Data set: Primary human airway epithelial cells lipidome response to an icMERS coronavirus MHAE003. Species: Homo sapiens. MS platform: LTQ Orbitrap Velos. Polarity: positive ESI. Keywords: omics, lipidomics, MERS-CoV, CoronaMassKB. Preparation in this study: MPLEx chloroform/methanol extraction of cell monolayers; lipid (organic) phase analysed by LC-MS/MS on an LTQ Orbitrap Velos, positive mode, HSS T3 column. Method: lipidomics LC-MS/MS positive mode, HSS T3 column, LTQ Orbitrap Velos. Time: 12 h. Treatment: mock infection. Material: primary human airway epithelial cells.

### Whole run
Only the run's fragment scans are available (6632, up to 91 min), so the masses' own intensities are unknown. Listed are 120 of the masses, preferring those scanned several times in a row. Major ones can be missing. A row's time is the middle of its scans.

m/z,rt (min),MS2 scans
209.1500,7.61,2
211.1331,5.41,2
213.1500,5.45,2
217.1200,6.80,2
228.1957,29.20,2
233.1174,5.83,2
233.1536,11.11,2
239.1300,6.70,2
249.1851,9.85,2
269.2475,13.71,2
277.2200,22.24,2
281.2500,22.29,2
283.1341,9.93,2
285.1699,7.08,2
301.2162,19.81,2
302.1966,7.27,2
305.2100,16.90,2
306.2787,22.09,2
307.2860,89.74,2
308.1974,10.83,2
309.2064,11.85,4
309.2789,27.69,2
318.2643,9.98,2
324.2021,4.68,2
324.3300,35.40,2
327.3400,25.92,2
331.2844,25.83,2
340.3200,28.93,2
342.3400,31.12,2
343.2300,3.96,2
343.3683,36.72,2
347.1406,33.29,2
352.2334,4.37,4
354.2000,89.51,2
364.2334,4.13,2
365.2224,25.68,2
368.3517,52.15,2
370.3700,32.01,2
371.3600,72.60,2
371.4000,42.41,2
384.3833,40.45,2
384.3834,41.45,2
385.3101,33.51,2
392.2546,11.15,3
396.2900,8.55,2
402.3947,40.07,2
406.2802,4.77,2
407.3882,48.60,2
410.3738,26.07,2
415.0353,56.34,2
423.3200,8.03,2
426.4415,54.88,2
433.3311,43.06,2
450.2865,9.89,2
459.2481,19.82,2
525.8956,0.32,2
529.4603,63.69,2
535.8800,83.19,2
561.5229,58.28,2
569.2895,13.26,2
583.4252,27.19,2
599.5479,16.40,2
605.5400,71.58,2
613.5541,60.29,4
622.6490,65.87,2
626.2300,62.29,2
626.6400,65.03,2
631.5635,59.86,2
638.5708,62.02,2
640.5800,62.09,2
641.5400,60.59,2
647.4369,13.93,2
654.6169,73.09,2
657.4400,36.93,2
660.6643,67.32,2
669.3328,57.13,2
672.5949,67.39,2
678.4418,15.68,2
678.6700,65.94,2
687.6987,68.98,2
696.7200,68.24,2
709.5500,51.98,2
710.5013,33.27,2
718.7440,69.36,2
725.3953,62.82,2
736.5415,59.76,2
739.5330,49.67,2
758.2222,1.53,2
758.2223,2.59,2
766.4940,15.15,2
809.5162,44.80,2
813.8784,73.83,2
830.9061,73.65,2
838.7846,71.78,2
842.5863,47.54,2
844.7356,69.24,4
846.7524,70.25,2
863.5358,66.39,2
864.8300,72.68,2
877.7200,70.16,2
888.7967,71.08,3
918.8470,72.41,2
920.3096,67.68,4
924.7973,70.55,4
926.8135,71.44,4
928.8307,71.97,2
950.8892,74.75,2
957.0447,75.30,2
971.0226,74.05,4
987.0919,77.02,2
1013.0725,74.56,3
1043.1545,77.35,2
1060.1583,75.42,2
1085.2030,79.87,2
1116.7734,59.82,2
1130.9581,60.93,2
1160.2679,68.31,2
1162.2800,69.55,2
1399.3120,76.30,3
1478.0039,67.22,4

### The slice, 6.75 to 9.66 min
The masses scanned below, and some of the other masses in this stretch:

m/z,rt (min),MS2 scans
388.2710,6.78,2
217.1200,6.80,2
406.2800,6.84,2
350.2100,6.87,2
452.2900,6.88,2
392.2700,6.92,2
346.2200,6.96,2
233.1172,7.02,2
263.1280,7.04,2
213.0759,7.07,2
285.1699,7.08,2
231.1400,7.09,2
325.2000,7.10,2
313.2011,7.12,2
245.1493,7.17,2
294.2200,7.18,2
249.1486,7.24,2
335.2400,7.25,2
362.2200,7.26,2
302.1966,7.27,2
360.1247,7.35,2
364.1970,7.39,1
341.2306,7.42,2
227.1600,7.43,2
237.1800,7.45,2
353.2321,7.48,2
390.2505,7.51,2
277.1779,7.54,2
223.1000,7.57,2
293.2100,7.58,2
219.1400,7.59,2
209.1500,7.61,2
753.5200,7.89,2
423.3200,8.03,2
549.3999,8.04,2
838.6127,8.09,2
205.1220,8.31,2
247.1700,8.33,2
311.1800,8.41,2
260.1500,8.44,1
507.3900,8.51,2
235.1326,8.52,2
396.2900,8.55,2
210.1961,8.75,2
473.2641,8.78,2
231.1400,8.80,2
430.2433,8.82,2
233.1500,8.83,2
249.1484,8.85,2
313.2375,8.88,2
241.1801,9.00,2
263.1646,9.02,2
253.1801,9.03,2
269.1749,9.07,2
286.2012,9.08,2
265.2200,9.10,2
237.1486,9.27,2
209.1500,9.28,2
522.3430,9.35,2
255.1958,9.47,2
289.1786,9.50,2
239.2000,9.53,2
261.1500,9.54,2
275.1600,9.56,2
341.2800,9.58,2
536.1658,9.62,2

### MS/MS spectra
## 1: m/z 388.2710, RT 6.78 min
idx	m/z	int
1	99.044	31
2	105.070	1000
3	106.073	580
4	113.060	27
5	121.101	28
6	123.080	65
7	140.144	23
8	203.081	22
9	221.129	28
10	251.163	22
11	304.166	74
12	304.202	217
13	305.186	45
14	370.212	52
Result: Fragments with one fitting formula: 105.070 C8H9+.

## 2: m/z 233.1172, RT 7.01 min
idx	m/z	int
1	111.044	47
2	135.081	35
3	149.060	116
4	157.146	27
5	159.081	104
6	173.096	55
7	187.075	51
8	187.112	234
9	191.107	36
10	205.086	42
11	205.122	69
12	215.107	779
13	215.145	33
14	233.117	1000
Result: The ion is C14H17O3+. Estimated probability 0.99.
Peak assignments:
  m/z 233.117 C14H17O3+ (precursor)
  m/z 215.107 C14H15O2+ loss of H2O
  m/z 205.122 C13H17O2+ loss of CO
  m/z 205.086 C12H13O3+ loss of C2H4
  m/z 191.107 C12H15O2+ loss of C2H2O
  m/z 187.112 C13H15O+ loss of CH2O2
  m/z 187.075 C12H11O2+ loss of C2H6O
  m/z 173.096 C12H13O+ loss of C2H4O2
  m/z 159.081 C11H11O+ loss of C3H6O2
  m/z 149.060 C9H9O2+ loss of C5H8O
  m/z 135.081 C9H11O+ loss of C5H6O2
  m/z 111.044 C6H7O2+

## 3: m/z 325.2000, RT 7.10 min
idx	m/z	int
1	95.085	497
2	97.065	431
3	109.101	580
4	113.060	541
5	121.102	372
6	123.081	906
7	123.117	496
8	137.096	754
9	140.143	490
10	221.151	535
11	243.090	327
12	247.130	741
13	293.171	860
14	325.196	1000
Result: The ion is C18H29O5+. Estimated probability 0.96.
Peak assignments:
  m/z 137.096 C9H13O+
  m/z 123.117 C9H15+
  m/z 123.081 C8H11O+
  m/z 121.102 C9H13+
  m/z 113.060 C6H9O2+
  m/z 109.101 C8H13+
  m/z 97.065 C6H9O+
  m/z 95.085 C7H11+
Ranked candidates for C18H28O5 [M+H]+:
  Hymeglusin, CC(=CC(=O)O)C=C(C)CC(C)CCCCC1OC(=O)C1CO 15%
  something else 85%

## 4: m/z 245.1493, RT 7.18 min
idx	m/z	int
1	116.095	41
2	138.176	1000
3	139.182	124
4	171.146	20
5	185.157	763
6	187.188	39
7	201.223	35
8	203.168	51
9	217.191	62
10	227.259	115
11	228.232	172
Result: Tentative composition C11H21N2O4+. This scan alone may not settle the call. Some main peaks are unassigned, so the spectrum may be mixed.

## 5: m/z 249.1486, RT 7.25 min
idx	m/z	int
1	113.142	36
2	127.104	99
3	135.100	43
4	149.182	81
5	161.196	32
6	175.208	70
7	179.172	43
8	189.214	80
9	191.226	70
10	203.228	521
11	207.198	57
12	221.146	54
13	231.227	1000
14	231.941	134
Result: The ion is C15H21O3+. This scan alone may not settle the call. Some main peaks are unassigned, so the spectrum may be mixed.

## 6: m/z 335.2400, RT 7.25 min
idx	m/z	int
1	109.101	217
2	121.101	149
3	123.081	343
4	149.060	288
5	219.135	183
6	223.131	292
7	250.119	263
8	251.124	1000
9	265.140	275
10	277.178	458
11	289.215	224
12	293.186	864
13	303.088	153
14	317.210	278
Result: Fragments with one fitting formula: 121.101 C9H13+, 109.101 C8H13+.

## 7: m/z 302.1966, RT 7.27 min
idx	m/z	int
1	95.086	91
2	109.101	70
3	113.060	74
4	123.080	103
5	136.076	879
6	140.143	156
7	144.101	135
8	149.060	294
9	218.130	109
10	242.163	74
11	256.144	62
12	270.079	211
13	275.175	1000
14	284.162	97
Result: Mass differences fit C6H10O5 to 140.143. Fragments with one fitting formula: 140.143 C9H18N+, 109.101 C8H13+, 95.086 C7H11+.

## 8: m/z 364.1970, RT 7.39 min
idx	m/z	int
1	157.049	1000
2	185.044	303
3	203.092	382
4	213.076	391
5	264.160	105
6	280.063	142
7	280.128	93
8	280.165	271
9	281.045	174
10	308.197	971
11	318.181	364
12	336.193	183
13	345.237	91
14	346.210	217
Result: Not annotated.

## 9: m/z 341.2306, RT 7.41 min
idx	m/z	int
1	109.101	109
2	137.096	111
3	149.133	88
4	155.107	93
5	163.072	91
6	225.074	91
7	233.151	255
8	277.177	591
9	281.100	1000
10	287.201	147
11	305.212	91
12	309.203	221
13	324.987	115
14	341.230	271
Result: Mass differences fit 3 H2O to 287.201. Fragments with one fitting formula: 149.133 C11H17+, 109.101 C8H13+.

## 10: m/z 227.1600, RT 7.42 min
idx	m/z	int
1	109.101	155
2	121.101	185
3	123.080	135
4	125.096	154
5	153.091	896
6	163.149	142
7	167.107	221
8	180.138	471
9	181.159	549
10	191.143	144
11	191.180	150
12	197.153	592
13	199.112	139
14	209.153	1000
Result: Fragments with one fitting formula: 163.149 C12H19+.

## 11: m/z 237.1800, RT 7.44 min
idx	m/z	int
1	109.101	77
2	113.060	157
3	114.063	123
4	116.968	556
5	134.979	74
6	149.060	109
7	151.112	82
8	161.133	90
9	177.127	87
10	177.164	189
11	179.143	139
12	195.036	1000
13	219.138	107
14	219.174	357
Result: No annotation.

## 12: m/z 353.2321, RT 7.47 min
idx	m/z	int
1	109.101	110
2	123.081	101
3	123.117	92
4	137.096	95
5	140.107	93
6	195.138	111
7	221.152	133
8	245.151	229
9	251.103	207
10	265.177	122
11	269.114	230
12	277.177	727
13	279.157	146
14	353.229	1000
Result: Fragments with one fitting formula: 123.117 C9H15+, 109.101 C8H13+.

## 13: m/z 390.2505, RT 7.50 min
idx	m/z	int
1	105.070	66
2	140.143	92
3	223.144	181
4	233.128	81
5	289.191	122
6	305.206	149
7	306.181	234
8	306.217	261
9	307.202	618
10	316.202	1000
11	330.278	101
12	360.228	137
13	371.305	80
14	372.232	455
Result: Fragments with one fitting formula: 140.143 C9H18N+, 105.070 C8H9+.

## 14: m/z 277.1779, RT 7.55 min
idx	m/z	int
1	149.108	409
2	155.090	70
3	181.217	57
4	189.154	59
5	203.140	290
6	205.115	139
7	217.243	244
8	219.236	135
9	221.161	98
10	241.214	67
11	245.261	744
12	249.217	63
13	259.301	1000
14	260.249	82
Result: Tentative composition C15H26NaO3+. This ion alone may not settle the call. Some main peaks are unassigned, so the spectrum may be mixed.

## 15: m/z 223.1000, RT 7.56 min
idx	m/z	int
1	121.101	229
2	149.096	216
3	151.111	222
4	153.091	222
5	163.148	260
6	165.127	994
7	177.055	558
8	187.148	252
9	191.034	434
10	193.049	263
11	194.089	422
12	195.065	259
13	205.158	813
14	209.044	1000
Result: Fragments with one fitting formula: 121.101 C9H13+.

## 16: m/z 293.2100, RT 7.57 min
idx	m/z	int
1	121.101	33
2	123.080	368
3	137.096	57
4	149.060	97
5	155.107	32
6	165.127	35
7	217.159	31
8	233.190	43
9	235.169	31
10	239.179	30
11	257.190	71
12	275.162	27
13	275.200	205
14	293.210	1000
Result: The ion is C18H29O3+. Estimated probability 0.99.
Peak assignments:
  m/z 293.210 C18H29O3+ (precursor)
  m/z 275.200 C18H27O2+ loss of H2O
  m/z 257.190 C18H25O+ loss of 2 H2O
  m/z 239.179 C18H23+ loss of 3 H2O
  m/z 235.169 C15H23O2+ loss of C3H6O
  m/z 233.190 C16H25O+ loss of C2H4O2
  m/z 217.159 C15H21O+ loss of C3H8O2
  m/z 165.127 C11H17O+
  m/z 155.107 C9H15O2+
  m/z 149.060 C9H9O2+
  m/z 137.096 C9H13O+
  m/z 123.080 C8H11O+
  m/z 121.101 C9H13+

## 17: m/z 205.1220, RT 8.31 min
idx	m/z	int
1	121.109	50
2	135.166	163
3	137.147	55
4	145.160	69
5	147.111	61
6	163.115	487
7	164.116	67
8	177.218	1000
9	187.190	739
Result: Tentative composition C13H17O2+. This scan alone may not settle the call. Some main peaks are unassigned, so the spectrum may be mixed.

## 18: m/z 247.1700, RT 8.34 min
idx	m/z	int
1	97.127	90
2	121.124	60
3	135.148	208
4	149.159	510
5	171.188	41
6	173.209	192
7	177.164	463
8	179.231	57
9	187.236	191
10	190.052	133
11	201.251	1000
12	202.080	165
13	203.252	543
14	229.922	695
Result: The ion is C16H23O2+. This scan alone may not settle the call.

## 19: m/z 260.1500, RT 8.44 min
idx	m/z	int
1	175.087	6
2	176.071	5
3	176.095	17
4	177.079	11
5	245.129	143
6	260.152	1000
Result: Not annotated.

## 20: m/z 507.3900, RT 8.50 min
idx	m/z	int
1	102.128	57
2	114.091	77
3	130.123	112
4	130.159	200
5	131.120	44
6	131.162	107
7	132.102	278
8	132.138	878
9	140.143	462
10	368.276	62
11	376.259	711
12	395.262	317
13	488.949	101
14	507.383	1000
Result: Fragments with one fitting formula: 140.143 C9H18N+, 132.138 C7H18NO+, 130.159 C8H20N+, 102.128 C6H16N+.

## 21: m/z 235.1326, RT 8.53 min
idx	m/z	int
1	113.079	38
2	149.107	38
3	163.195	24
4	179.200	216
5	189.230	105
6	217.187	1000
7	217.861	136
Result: The ion is C14H19O3+. This scan alone may not settle the call. Some main peaks are unassigned, so the spectrum may be mixed.

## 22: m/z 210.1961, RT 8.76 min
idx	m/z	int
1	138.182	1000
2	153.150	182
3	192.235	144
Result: Tentative composition C12H24N3+. This scan alone may not settle the call. Some main peaks are unassigned, so the spectrum may be mixed.

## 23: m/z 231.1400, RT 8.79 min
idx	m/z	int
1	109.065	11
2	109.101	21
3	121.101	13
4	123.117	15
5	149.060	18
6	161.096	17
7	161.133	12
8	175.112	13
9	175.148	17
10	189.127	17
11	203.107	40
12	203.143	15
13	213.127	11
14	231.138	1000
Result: The ion is C15H19O2+. Estimated probability 0.92.
Peak assignments:
  m/z 231.138 C15H19O2+ (precursor)
  m/z 213.127 C15H17O+ loss of H2O
  m/z 203.143 C14H19O+ loss of CO
  m/z 203.107 C13H15O2+ loss of C2H4
  m/z 189.127 C13H17O+ loss of C2H2O
  m/z 175.148 C13H19+ loss of C2O2
  m/z 175.112 C12H15O+ loss of C3H4O
  m/z 161.133 C12H17+ loss of C3H2O2
  m/z 161.096 C11H13O+ loss of C4H6O
  m/z 149.060 C9H9O2+ loss of C6H10
  m/z 123.117 C9H15+
  m/z 121.101 C9H13+
  m/z 109.101 C8H13+
  m/z 109.065 C7H9O+

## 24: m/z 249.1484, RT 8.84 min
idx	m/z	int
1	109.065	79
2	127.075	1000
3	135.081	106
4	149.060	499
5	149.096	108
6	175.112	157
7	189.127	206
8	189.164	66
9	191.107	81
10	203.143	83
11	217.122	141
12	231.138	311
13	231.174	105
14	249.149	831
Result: The ion is C15H21O3+. Estimated probability 1.00.
Peak assignments:
  m/z 249.149 C15H21O3+ (precursor)
  m/z 231.138 C15H19O2+ loss of H2O
  m/z 217.122 C14H17O2+ loss of CH4O
  m/z 203.143 C14H19O+ loss of CH2O2
  m/z 191.107 C12H15O2+ loss of C3H6O
  m/z 189.127 C13H17O+ loss of C2H4O2
  m/z 175.112 C12H15O+ loss of C3H6O2
  m/z 149.096 C10H13O+
  m/z 149.060 C9H9O2+
  m/z 135.081 C9H11O+
  m/z 127.075 C7H11O2+
  m/z 109.065 C7H9O+

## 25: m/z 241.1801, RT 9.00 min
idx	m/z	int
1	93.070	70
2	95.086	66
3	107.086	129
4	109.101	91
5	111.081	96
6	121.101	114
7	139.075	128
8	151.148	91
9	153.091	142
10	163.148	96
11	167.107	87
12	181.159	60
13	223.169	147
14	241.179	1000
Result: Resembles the [M+H-H2O]+ spectrum of 3-hydroxylauric acid (CCCCCCCCCC(O)CC(=O)O, m/z 199.1693); the precursor differs by +C2H2O. That gives C14H25O3+. Treat the relationship as a lead only.
Peak assignments:
  m/z 241.179 C14H25O3+ (precursor)
  m/z 223.169 C14H23O2+ loss of H2O
  m/z 181.159 C12H21O+ loss of C2H4O2
  m/z 167.107 C10H15O2+ loss of C4H10O
  m/z 163.148 C12H19+ loss of C2H6O3
  m/z 153.091 C9H13O2+ loss of C5H12O
  m/z 139.075 C8H11O2+
  m/z 121.101 C9H13+
  m/z 111.081 C7H11O+
  m/z 109.101 C8H13+
  m/z 107.086 C8H11+
  m/z 95.086 C7H11+
  m/z 93.070 C7H9+

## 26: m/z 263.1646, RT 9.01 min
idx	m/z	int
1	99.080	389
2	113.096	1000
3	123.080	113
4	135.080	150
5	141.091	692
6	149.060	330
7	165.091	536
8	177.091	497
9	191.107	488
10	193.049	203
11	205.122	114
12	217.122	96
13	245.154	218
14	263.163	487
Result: C16H23O3+; most likely C16H22O3 as [M+H]+. No structure assigned. Estimated probability 0.95.
Peak assignments:
  m/z 263.163 C16H23O3+ (precursor)
  m/z 245.154 C16H21O2+ loss of H2O
  m/z 217.122 C14H17O2+ loss of C2H6O
  m/z 205.122 C13H17O2+ loss of C3H6O
  m/z 191.107 C12H15O2+ loss of C4H8O
  m/z 177.091 C11H13O2+ loss of C5H10O
  m/z 165.091 C10H13O2+ loss of C6H10O
  m/z 149.060 C9H9O2+
  m/z 141.091 C8H13O2+
  m/z 135.080 C9H11O+
  m/z 123.080 C8H11O+
  m/z 113.096 C7H13O+
  m/z 99.080 C6H11O+

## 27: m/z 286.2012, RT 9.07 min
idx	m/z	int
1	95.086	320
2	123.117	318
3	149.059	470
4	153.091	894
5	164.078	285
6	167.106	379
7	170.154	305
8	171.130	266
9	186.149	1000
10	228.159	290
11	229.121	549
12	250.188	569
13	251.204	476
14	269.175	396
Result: The ion is C15H28NO4+. Estimated probability 0.92.
Peak assignments:
  m/z 269.175 C15H25O4+ loss of NH3
  m/z 228.159 C12H22NO3+ loss of C3H6O
  m/z 186.149 C10H20NO2+
  m/z 170.154 C10H20NO+
  m/z 167.106 C10H15O2+
  m/z 153.091 C9H13O2+
  m/z 149.059 C9H9O2+
  m/z 123.117 C9H15+
  m/z 95.086 C7H11+

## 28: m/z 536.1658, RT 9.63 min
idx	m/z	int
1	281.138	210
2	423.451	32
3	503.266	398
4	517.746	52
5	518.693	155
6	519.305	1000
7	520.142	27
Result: Reads as siloxane background ion. This scan alone may not settle the call. Estimated probability 0.93.

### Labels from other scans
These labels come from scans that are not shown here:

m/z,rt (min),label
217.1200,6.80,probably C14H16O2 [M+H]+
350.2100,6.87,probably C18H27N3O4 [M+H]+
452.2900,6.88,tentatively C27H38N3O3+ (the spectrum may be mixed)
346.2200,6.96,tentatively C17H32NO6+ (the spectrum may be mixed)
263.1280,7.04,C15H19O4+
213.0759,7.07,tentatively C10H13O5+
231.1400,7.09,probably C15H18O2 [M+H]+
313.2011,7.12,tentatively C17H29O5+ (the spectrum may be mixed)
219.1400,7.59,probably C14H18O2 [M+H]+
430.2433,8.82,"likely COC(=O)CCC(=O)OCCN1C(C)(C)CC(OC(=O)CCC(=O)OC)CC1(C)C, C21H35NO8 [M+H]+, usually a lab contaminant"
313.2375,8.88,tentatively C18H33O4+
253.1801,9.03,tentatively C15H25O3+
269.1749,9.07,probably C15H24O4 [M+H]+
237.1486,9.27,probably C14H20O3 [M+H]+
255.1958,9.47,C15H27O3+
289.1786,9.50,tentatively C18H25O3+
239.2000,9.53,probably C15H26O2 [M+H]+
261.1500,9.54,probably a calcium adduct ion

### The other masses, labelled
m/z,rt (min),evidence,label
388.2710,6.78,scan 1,no label
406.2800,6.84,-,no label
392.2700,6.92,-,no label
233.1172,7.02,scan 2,C14H17O3+
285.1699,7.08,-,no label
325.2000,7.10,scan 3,C18H29O5+
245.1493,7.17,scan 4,tentatively C11H21N2O4+ (the spectrum may be mixed)
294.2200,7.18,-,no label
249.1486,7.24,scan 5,probably C15H21O3+ (the spectrum may be mixed)
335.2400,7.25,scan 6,no label
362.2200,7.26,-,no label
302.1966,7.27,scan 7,no label
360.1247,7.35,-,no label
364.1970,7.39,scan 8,no label
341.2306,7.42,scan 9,no label
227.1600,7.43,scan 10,no label
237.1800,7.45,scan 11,no label
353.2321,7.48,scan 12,no label
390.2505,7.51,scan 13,no label
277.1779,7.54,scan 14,tentatively C15H26NaO3+ (the spectrum may be mixed)
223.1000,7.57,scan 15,no label
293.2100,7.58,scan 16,C18H29O3+
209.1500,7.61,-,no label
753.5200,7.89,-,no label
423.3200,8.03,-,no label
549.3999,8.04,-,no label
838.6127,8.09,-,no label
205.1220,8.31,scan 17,tentatively C13H17O2+ (the spectrum may be mixed)
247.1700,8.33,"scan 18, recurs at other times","probably C16H23O2+ (perhaps background, or a peak's tail)"
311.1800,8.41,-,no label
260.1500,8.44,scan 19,no label
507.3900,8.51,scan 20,no label
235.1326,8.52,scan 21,probably C14H19O3+ (the spectrum may be mixed)
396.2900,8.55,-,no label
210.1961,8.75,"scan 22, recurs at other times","tentatively C12H24N3+ (the spectrum may be mixed) (perhaps background, or a peak's tail)"
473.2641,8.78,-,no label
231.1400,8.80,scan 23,C15H19O2+
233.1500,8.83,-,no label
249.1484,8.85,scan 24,C15H21O3+
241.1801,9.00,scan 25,C14H25O3+
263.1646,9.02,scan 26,probably C16H22O3 [M+H]+
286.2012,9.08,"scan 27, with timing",probably [M+NH4]+ of the molecule that gives 269.1749 (C15H24O4)
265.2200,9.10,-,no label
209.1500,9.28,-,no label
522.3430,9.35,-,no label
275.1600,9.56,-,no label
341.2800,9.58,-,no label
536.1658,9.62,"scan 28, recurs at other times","probably a siloxane background ion (perhaps background, or a peak's tail)"

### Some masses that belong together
- At 9.07 min, 2 masses probably come from one molecule, C15H24O4: 269.1749 [M+H]+ and 286.2012 [M+NH4]+.